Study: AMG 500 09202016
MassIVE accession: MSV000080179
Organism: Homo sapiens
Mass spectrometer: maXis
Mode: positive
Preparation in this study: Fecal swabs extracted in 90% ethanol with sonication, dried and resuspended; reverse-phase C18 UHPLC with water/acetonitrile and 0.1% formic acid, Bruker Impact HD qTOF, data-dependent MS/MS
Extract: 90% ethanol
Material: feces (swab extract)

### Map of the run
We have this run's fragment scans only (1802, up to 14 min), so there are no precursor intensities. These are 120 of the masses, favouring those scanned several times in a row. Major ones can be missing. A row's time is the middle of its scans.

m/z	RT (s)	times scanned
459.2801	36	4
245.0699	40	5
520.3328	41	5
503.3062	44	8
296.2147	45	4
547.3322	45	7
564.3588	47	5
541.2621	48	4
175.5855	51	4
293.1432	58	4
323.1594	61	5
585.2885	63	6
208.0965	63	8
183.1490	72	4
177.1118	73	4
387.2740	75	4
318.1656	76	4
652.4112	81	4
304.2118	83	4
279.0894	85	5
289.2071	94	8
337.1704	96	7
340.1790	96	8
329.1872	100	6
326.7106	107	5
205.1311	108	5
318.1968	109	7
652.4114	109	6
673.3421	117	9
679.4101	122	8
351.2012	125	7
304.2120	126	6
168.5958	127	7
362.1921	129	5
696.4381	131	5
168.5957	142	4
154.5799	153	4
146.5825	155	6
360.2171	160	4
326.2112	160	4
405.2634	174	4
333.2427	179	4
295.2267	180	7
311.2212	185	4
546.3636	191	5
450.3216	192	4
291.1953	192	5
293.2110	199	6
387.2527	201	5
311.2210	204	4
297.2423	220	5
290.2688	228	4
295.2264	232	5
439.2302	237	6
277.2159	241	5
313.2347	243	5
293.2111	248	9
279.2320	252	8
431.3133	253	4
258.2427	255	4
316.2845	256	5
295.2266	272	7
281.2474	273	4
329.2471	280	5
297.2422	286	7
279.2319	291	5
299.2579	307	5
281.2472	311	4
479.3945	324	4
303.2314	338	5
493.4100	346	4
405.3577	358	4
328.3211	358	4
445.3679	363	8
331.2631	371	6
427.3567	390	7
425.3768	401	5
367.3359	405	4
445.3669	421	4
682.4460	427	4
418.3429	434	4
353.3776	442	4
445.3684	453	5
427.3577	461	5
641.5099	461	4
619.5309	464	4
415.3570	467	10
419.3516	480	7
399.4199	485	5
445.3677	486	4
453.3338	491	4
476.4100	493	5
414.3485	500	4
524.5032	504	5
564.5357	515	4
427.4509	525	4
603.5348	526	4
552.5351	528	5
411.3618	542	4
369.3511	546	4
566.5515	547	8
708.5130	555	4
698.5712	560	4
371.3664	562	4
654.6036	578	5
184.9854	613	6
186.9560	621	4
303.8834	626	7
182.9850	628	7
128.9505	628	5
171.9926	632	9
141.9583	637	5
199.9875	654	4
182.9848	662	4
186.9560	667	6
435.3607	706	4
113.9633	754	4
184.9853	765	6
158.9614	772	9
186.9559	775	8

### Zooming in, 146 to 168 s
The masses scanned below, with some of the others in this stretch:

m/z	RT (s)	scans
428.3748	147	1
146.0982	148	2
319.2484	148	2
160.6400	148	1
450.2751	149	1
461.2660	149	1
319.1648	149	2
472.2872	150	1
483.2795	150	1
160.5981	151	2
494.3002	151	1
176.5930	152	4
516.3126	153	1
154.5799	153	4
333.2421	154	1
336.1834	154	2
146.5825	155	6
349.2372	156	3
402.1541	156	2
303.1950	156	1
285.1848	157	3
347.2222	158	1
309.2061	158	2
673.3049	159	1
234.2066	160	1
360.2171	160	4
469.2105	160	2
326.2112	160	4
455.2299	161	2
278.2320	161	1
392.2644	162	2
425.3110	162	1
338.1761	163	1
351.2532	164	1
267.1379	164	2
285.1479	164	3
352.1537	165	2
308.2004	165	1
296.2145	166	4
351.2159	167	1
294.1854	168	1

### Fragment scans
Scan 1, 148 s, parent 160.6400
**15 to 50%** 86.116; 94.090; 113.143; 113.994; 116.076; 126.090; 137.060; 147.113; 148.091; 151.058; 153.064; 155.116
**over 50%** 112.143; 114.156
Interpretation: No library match. Formula: undetermined.

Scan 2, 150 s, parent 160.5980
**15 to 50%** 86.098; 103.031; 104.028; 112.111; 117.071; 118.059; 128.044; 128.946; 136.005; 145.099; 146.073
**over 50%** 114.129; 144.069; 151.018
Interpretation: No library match. Formula: undetermined.

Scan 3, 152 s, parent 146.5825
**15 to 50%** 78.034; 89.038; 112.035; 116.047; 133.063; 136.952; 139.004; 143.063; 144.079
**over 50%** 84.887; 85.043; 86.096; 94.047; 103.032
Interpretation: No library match. Formula: undetermined.

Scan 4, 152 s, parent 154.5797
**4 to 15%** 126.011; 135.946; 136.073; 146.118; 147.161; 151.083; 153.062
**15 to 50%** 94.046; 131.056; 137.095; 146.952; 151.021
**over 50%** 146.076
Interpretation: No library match. Formula: undetermined.

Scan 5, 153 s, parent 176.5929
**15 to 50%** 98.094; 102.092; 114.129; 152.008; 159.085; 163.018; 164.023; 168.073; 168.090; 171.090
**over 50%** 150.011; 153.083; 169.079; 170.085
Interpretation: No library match. Formula: undetermined.

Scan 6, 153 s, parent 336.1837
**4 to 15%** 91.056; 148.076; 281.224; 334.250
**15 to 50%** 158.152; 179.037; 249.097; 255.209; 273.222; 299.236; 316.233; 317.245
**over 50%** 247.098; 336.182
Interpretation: [M+H]+ of C18H26ClN3O; best candidate, uncertain: Hydroxychloroquine, CCN(CCO)CCCC(C)Nc1ccnc2cc(Cl)ccc12.

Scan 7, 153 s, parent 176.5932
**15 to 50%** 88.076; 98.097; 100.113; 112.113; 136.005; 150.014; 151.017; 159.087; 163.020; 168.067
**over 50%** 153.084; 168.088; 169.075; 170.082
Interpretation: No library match. Formula: undetermined.

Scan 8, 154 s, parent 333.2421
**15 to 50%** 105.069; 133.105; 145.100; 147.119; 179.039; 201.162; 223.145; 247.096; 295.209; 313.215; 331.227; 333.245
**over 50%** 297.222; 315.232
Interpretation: Composition C21H33O3+; not identified further.

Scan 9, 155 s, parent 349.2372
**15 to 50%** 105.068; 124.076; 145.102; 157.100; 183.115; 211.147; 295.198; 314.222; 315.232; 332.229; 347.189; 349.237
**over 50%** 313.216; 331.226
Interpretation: Composition C21H33O4+; not identified further.

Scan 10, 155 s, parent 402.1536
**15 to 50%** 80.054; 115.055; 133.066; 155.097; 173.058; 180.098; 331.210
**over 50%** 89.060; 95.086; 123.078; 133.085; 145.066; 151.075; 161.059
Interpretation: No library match. Formula: undetermined. By mass alone: 95.086 C7H11+, 89.060 C4H9O2+. Often a marker: 89.060 (polyethylene glycol unit); isomers are possible.

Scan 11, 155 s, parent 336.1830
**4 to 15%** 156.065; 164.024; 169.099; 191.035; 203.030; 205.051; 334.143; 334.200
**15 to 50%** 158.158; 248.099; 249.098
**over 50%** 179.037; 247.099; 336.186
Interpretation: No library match. Formula: undetermined.

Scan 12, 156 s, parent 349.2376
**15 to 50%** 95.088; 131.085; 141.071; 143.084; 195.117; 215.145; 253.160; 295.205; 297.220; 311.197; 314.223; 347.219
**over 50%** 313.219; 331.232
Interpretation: Composition C21H33O4+; not identified further.

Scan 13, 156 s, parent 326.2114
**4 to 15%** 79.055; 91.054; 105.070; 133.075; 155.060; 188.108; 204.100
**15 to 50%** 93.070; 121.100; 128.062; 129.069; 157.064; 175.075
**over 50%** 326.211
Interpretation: Composition C21H28NO2+; not identified further.
Fragment ions:
  79.055 C6H7+
  91.054 C7H7+
  93.070 C7H9+
  105.070 C8H9+
  121.100 C9H13+
  128.062 C10H8+•
  129.069 C10H9+
  157.064 C11H9O+
  175.075 C11H11O2+
  326.211 C21H28NO2+ precursor

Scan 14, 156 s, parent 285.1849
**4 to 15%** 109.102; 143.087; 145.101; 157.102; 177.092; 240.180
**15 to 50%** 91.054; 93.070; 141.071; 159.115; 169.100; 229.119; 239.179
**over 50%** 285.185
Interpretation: Composition C19H25O2+; not identified further.

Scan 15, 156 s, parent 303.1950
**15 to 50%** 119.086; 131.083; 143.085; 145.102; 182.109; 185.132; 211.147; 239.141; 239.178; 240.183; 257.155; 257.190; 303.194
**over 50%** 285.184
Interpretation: Composition C19H27O3+; not identified further.
Fragment ions:
  143.085 C11H11+
  145.102 C11H13+
  182.109 C14H14+•
  185.132 C14H17+
  211.147 C16H19+ (loss of C3H8O3)
  239.178 C18H23+ (loss of CH2O2 + H2O)
  257.190 C18H25O+ (loss of CH2O2)
  285.184 C19H25O2+ (loss of H2O)
  303.194 C19H27O3+ precursor

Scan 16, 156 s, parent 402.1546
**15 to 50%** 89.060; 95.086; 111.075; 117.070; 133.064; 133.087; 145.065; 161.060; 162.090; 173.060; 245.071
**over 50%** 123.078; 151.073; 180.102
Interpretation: Tentative composition C21H24NO7+.
Fragment ions:
  89.060 C4H9O2+
  95.086 C7H11+
  117.070 C9H9+
  133.064 C9H9O+
  133.087 C9H11N+•
  145.065 C10H9O+
  161.060 C10H9O2+
  173.060 C11H9O2+
  180.102 C10H14NO2+

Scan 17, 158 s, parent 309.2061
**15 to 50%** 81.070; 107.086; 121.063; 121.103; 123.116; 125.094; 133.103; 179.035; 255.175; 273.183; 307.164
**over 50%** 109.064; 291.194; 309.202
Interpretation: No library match. Formula: undetermined. Mass differences fit 3 H2O to 255.175. By mass alone: 109.064 C7H9O+, 81.070 C6H9+.

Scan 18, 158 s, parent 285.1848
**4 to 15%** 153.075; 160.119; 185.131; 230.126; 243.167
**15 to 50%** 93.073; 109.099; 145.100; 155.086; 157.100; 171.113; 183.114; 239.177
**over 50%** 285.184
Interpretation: Tentative composition C19H25O2+.

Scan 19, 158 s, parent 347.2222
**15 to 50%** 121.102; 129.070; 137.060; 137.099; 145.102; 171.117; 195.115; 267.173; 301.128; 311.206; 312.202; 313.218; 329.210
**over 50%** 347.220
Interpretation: Tentative composition C21H31O4+.

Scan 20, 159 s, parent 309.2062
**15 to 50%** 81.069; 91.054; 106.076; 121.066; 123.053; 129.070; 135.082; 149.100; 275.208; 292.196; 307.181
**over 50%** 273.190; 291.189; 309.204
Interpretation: Tentative composition C18H29O4+. Some main peaks are unassigned, so the spectrum may be mixed.

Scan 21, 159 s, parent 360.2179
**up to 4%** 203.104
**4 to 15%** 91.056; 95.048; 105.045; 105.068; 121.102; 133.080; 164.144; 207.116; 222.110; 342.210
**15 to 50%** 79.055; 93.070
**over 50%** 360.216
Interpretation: Tentative composition C22H26N5+.
Fragment ions:
  79.055 C6H7+
  93.070 C7H9+
  95.048 C4H5N3+•
  105.045 C6H5N2+
  164.144 C11H18N+
  207.116 C16H15+
  360.216 C22H26N5+ precursor

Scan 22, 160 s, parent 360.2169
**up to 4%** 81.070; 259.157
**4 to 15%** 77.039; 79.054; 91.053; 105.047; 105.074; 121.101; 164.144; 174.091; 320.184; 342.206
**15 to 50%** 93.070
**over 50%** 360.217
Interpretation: Tentative composition C21H30NO4+.
Fragment ions:
  77.039 C6H5+
  79.054 C6H7+
  81.070 C6H9+
  91.053 C7H7+
  93.070 C7H9+
  121.101 C9H13+
  174.091 C11H12NO+
  259.157 C16H21NO2+•
  320.184 C18H26NO4+ (loss of C3H4)
  342.206 C21H28NO3+ (loss of H2O)
  360.217 C21H30NO4+ precursor

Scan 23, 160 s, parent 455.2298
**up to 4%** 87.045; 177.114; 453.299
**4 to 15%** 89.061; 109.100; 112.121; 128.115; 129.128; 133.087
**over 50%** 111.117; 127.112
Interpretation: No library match. Formula: undetermined. By mass alone: 127.112 C8H15O+, 111.117 C8H15+.

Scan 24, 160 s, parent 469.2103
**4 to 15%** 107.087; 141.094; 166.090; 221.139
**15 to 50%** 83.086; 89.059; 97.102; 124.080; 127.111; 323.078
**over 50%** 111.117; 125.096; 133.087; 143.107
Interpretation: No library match. Formula: undetermined. By mass alone: 127.111 C8H15O+, 125.096 C8H13O+, 111.117 C8H15+, 89.059 C4H9O2+. Often a marker: 89.059 (polyethylene glycol unit); isomers are possible.

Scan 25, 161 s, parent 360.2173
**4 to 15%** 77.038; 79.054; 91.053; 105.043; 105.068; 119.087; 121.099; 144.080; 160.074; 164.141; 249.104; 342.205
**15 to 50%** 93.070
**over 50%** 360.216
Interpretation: Tentative composition C21H30NO4+.
Fragment ions:
  77.038 C6H5+
  79.054 C6H7+
  93.070 C7H9+
  144.080 C10H10N+
  342.205 C21H28NO3+ (loss of H2O)
  360.216 C21H30NO4+ precursor

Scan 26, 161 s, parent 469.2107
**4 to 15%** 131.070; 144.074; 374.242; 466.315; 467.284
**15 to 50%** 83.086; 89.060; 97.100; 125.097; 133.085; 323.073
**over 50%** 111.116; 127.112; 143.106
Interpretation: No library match. Formula: undetermined. By mass alone: 143.106 C8H15O2+, 131.070 C6H11O3+, 127.112 C8H15O+, 111.116 C8H15+, 89.060 C4H9O2+. Often a marker: 89.060 (polyethylene glycol unit); isomers are possible.

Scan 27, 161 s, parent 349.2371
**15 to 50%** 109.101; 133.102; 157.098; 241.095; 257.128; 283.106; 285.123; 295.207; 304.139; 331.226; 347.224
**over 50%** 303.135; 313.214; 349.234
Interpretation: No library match. Formula: undetermined. Mass differences fit H2O to 331.226. By mass alone: 109.101 C8H13+.

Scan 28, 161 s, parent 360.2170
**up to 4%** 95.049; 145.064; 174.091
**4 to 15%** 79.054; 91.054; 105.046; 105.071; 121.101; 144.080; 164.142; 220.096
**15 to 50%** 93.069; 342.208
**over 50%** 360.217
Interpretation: Tentative composition C21H30NO4+.
Fragment ions:
  79.054 C6H7+
  91.054 C7H7+
  93.069 C7H9+
  95.049 C6H7O+
  105.071 C8H9+
  121.101 C9H13+
  144.080 C10H10N+
  145.064 C10H9O+
  164.142 C11H18N+
  174.091 C11H12NO+
  220.096 C12H14NO3+
  360.217 C21H30NO4+ precursor

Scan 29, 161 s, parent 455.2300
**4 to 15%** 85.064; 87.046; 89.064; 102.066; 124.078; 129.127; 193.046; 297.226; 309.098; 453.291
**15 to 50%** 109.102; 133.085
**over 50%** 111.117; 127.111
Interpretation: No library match. Formula: undetermined. By mass alone: 133.085 C6H13O3+, 129.127 C8H17O+, 111.117 C8H15+, 102.066 C3H8N3O+. Often a marker: 133.085 (polyethylene glycol unit); isomers are possible.

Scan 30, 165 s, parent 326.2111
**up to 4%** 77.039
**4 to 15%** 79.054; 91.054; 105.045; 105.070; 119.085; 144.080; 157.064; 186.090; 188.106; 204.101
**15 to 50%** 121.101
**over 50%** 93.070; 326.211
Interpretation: Ion C21H28NO2+, likely [M+H]+ of C21H27NO2; structure open.
Structure candidates for C21H27NO2 [M+H]+, most likely first:
  CN(CC=CC#CC(C)(C)C)Cc1cccc2c1C(O)C(O)C=C2 (in silico): 0.13
  none of these: 0.87
Fragment ions:
  77.039 C6H5+
  79.054 C6H7+
  91.054 C7H7+
  93.070 C7H9+
  105.070 C8H9+
  119.085 C9H11+
  121.101 C9H13+
  144.080 C10H10N+
  157.064 C11H9O+
  186.090 C12H12NO+
  188.106 C12H14NO+
  204.101 C12H14NO2+
  326.211 C21H28NO2+ precursor

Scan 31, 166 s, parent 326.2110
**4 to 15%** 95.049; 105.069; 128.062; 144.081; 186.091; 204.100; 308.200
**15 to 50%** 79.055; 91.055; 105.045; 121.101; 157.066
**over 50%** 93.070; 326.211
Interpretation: Ion C21H28NO2+, likely [M+H]+ of C21H27NO2; structure open.
Structure candidates for C21H27NO2 [M+H]+, most likely first:
  CN(CC=CC#CC(C)(C)C)Cc1cccc2c1C(O)C(O)C=C2 (in silico): 0.13
  none of these: 0.87
Fragment ions:
  79.055 C6H7+
  91.055 C7H7+
  93.070 C7H9+
  95.049 C6H7O+
  105.069 C8H9+
  121.101 C9H13+
  144.081 C10H10N+
  157.066 C11H9O+
  186.091 C12H12NO+
  308.200 C21H26NO+ (loss of H2O)
  326.211 C21H28NO2+ precursor

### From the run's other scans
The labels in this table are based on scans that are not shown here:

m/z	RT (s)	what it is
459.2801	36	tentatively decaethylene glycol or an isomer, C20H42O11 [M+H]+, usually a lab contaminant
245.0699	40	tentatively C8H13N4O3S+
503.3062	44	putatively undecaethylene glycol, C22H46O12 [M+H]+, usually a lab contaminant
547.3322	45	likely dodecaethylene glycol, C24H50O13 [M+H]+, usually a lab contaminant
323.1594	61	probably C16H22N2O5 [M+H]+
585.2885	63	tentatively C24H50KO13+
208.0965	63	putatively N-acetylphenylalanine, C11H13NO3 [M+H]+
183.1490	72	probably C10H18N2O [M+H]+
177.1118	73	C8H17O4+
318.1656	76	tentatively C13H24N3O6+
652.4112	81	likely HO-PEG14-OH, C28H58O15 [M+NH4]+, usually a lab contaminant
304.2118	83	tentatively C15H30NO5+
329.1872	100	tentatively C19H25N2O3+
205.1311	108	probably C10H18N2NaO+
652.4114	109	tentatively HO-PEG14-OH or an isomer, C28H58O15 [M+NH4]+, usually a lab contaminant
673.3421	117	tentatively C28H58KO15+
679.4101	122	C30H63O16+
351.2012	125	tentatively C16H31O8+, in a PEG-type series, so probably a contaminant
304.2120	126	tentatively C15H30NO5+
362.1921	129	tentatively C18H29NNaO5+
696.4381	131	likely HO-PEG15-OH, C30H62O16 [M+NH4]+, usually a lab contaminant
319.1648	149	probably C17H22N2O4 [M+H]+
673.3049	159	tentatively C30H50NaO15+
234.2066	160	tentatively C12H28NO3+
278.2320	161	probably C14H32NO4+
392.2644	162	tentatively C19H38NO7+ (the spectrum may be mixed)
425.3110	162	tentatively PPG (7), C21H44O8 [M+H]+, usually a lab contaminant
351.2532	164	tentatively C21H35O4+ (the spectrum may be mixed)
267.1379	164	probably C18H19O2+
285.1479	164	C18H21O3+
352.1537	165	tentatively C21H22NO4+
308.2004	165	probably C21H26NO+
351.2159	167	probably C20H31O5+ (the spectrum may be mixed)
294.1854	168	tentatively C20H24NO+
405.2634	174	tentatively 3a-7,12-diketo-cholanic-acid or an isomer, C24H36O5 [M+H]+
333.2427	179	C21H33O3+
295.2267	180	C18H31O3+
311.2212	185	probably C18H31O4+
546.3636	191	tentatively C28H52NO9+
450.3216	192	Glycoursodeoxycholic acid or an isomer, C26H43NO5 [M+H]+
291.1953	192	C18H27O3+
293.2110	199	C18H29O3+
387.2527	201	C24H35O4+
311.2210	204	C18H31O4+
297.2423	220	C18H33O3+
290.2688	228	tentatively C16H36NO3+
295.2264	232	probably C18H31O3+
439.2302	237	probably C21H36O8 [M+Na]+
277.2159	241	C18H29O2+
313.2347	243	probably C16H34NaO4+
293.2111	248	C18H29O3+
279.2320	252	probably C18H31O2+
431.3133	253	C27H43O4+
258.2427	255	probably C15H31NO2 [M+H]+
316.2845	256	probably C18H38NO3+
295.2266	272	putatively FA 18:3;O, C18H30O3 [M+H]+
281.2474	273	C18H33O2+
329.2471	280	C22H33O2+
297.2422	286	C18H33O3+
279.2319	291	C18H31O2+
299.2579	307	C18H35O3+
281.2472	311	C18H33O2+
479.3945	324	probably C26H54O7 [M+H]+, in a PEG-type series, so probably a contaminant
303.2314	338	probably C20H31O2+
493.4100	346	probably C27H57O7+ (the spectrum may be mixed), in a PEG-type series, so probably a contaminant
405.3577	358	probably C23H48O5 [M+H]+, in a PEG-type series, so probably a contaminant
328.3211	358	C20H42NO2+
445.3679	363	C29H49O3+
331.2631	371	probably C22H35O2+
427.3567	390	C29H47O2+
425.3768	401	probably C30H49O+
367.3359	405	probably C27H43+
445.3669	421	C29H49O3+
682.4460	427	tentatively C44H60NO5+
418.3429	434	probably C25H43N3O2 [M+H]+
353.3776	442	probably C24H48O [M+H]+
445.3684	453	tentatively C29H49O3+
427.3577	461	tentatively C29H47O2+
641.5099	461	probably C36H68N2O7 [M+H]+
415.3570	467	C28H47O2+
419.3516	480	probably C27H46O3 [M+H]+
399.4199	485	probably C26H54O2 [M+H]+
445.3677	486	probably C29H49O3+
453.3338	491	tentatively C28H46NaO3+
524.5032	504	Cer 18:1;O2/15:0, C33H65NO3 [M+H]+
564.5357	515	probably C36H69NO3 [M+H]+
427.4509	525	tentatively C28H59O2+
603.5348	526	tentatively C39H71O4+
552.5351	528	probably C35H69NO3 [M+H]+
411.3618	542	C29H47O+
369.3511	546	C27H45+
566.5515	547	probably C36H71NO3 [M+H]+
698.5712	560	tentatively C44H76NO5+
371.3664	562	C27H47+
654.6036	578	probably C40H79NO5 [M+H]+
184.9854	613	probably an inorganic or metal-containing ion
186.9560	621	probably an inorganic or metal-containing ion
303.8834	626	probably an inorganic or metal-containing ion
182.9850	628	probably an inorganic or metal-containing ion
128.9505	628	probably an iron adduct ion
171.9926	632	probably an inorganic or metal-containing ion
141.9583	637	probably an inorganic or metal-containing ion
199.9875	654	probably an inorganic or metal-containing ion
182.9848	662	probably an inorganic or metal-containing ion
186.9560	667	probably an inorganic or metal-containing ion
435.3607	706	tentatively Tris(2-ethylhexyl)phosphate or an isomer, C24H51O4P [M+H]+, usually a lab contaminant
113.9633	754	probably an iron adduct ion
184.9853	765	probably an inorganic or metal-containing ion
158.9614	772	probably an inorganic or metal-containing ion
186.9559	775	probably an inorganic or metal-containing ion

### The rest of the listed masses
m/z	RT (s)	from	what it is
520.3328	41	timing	probably [M+NH4]+ of the molecule that gives 503.3062 (putatively undecaethylene glycol), usually a lab contaminant
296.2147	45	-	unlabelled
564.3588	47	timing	probably [M+NH4]+ of the molecule that gives 547.3322 (likely dodecaethylene glycol), usually a lab contaminant
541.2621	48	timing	probably [M+K]+ of the molecule that gives 503.3062 (putatively undecaethylene glycol), usually a lab contaminant
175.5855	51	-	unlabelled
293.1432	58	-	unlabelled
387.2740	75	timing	probably [2M+Na]+ of the molecule that gives 183.1490 (C10H18N2O)
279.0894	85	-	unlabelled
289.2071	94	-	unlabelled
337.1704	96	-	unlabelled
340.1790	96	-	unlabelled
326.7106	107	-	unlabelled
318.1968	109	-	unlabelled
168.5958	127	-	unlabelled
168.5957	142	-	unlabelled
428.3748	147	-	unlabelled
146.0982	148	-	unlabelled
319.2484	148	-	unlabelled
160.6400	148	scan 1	unlabelled
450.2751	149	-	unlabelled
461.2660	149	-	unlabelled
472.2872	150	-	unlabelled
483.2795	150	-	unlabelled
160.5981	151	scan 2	unlabelled
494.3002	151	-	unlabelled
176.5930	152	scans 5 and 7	unlabelled
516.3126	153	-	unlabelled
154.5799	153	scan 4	unlabelled
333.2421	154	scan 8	probably C21H33O3+
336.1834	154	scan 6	tentatively Hydroxychloroquine, C18H26ClN3O [M+H]+
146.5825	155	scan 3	unlabelled
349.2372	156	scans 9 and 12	probably C21H33O4+
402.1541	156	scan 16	tentatively C21H24NO7+
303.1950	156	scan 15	C19H27O3+
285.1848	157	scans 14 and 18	probably C19H25O2+
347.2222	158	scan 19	tentatively C21H31O4+
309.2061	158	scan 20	tentatively C18H29O4+ (the spectrum may be mixed)
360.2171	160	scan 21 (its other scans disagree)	tentatively C22H26N5+
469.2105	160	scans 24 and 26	unlabelled
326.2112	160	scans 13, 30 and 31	probably C21H27NO2 [M+H]+
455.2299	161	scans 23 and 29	unlabelled
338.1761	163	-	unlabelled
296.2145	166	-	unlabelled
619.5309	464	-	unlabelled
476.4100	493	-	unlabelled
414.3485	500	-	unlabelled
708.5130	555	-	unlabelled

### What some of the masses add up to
- At 44 s, 3 masses probably come from one molecule, putatively undecaethylene glycol (C22H46O12), usually a lab contaminant: 503.3062 [M+H]+, 520.3328 [M+NH4]+ and 541.2621 [M+K]+.
- At 45 s, 2 masses probably come from one molecule, likely dodecaethylene glycol (C24H50O13), usually a lab contaminant: 547.3322 [M+H]+ and 564.3588 [M+NH4]+.
- At 72 s, 2 masses probably come from one molecule, C10H18N2O: 183.1490 [M+H]+ and 387.2740 [2M+Na]+.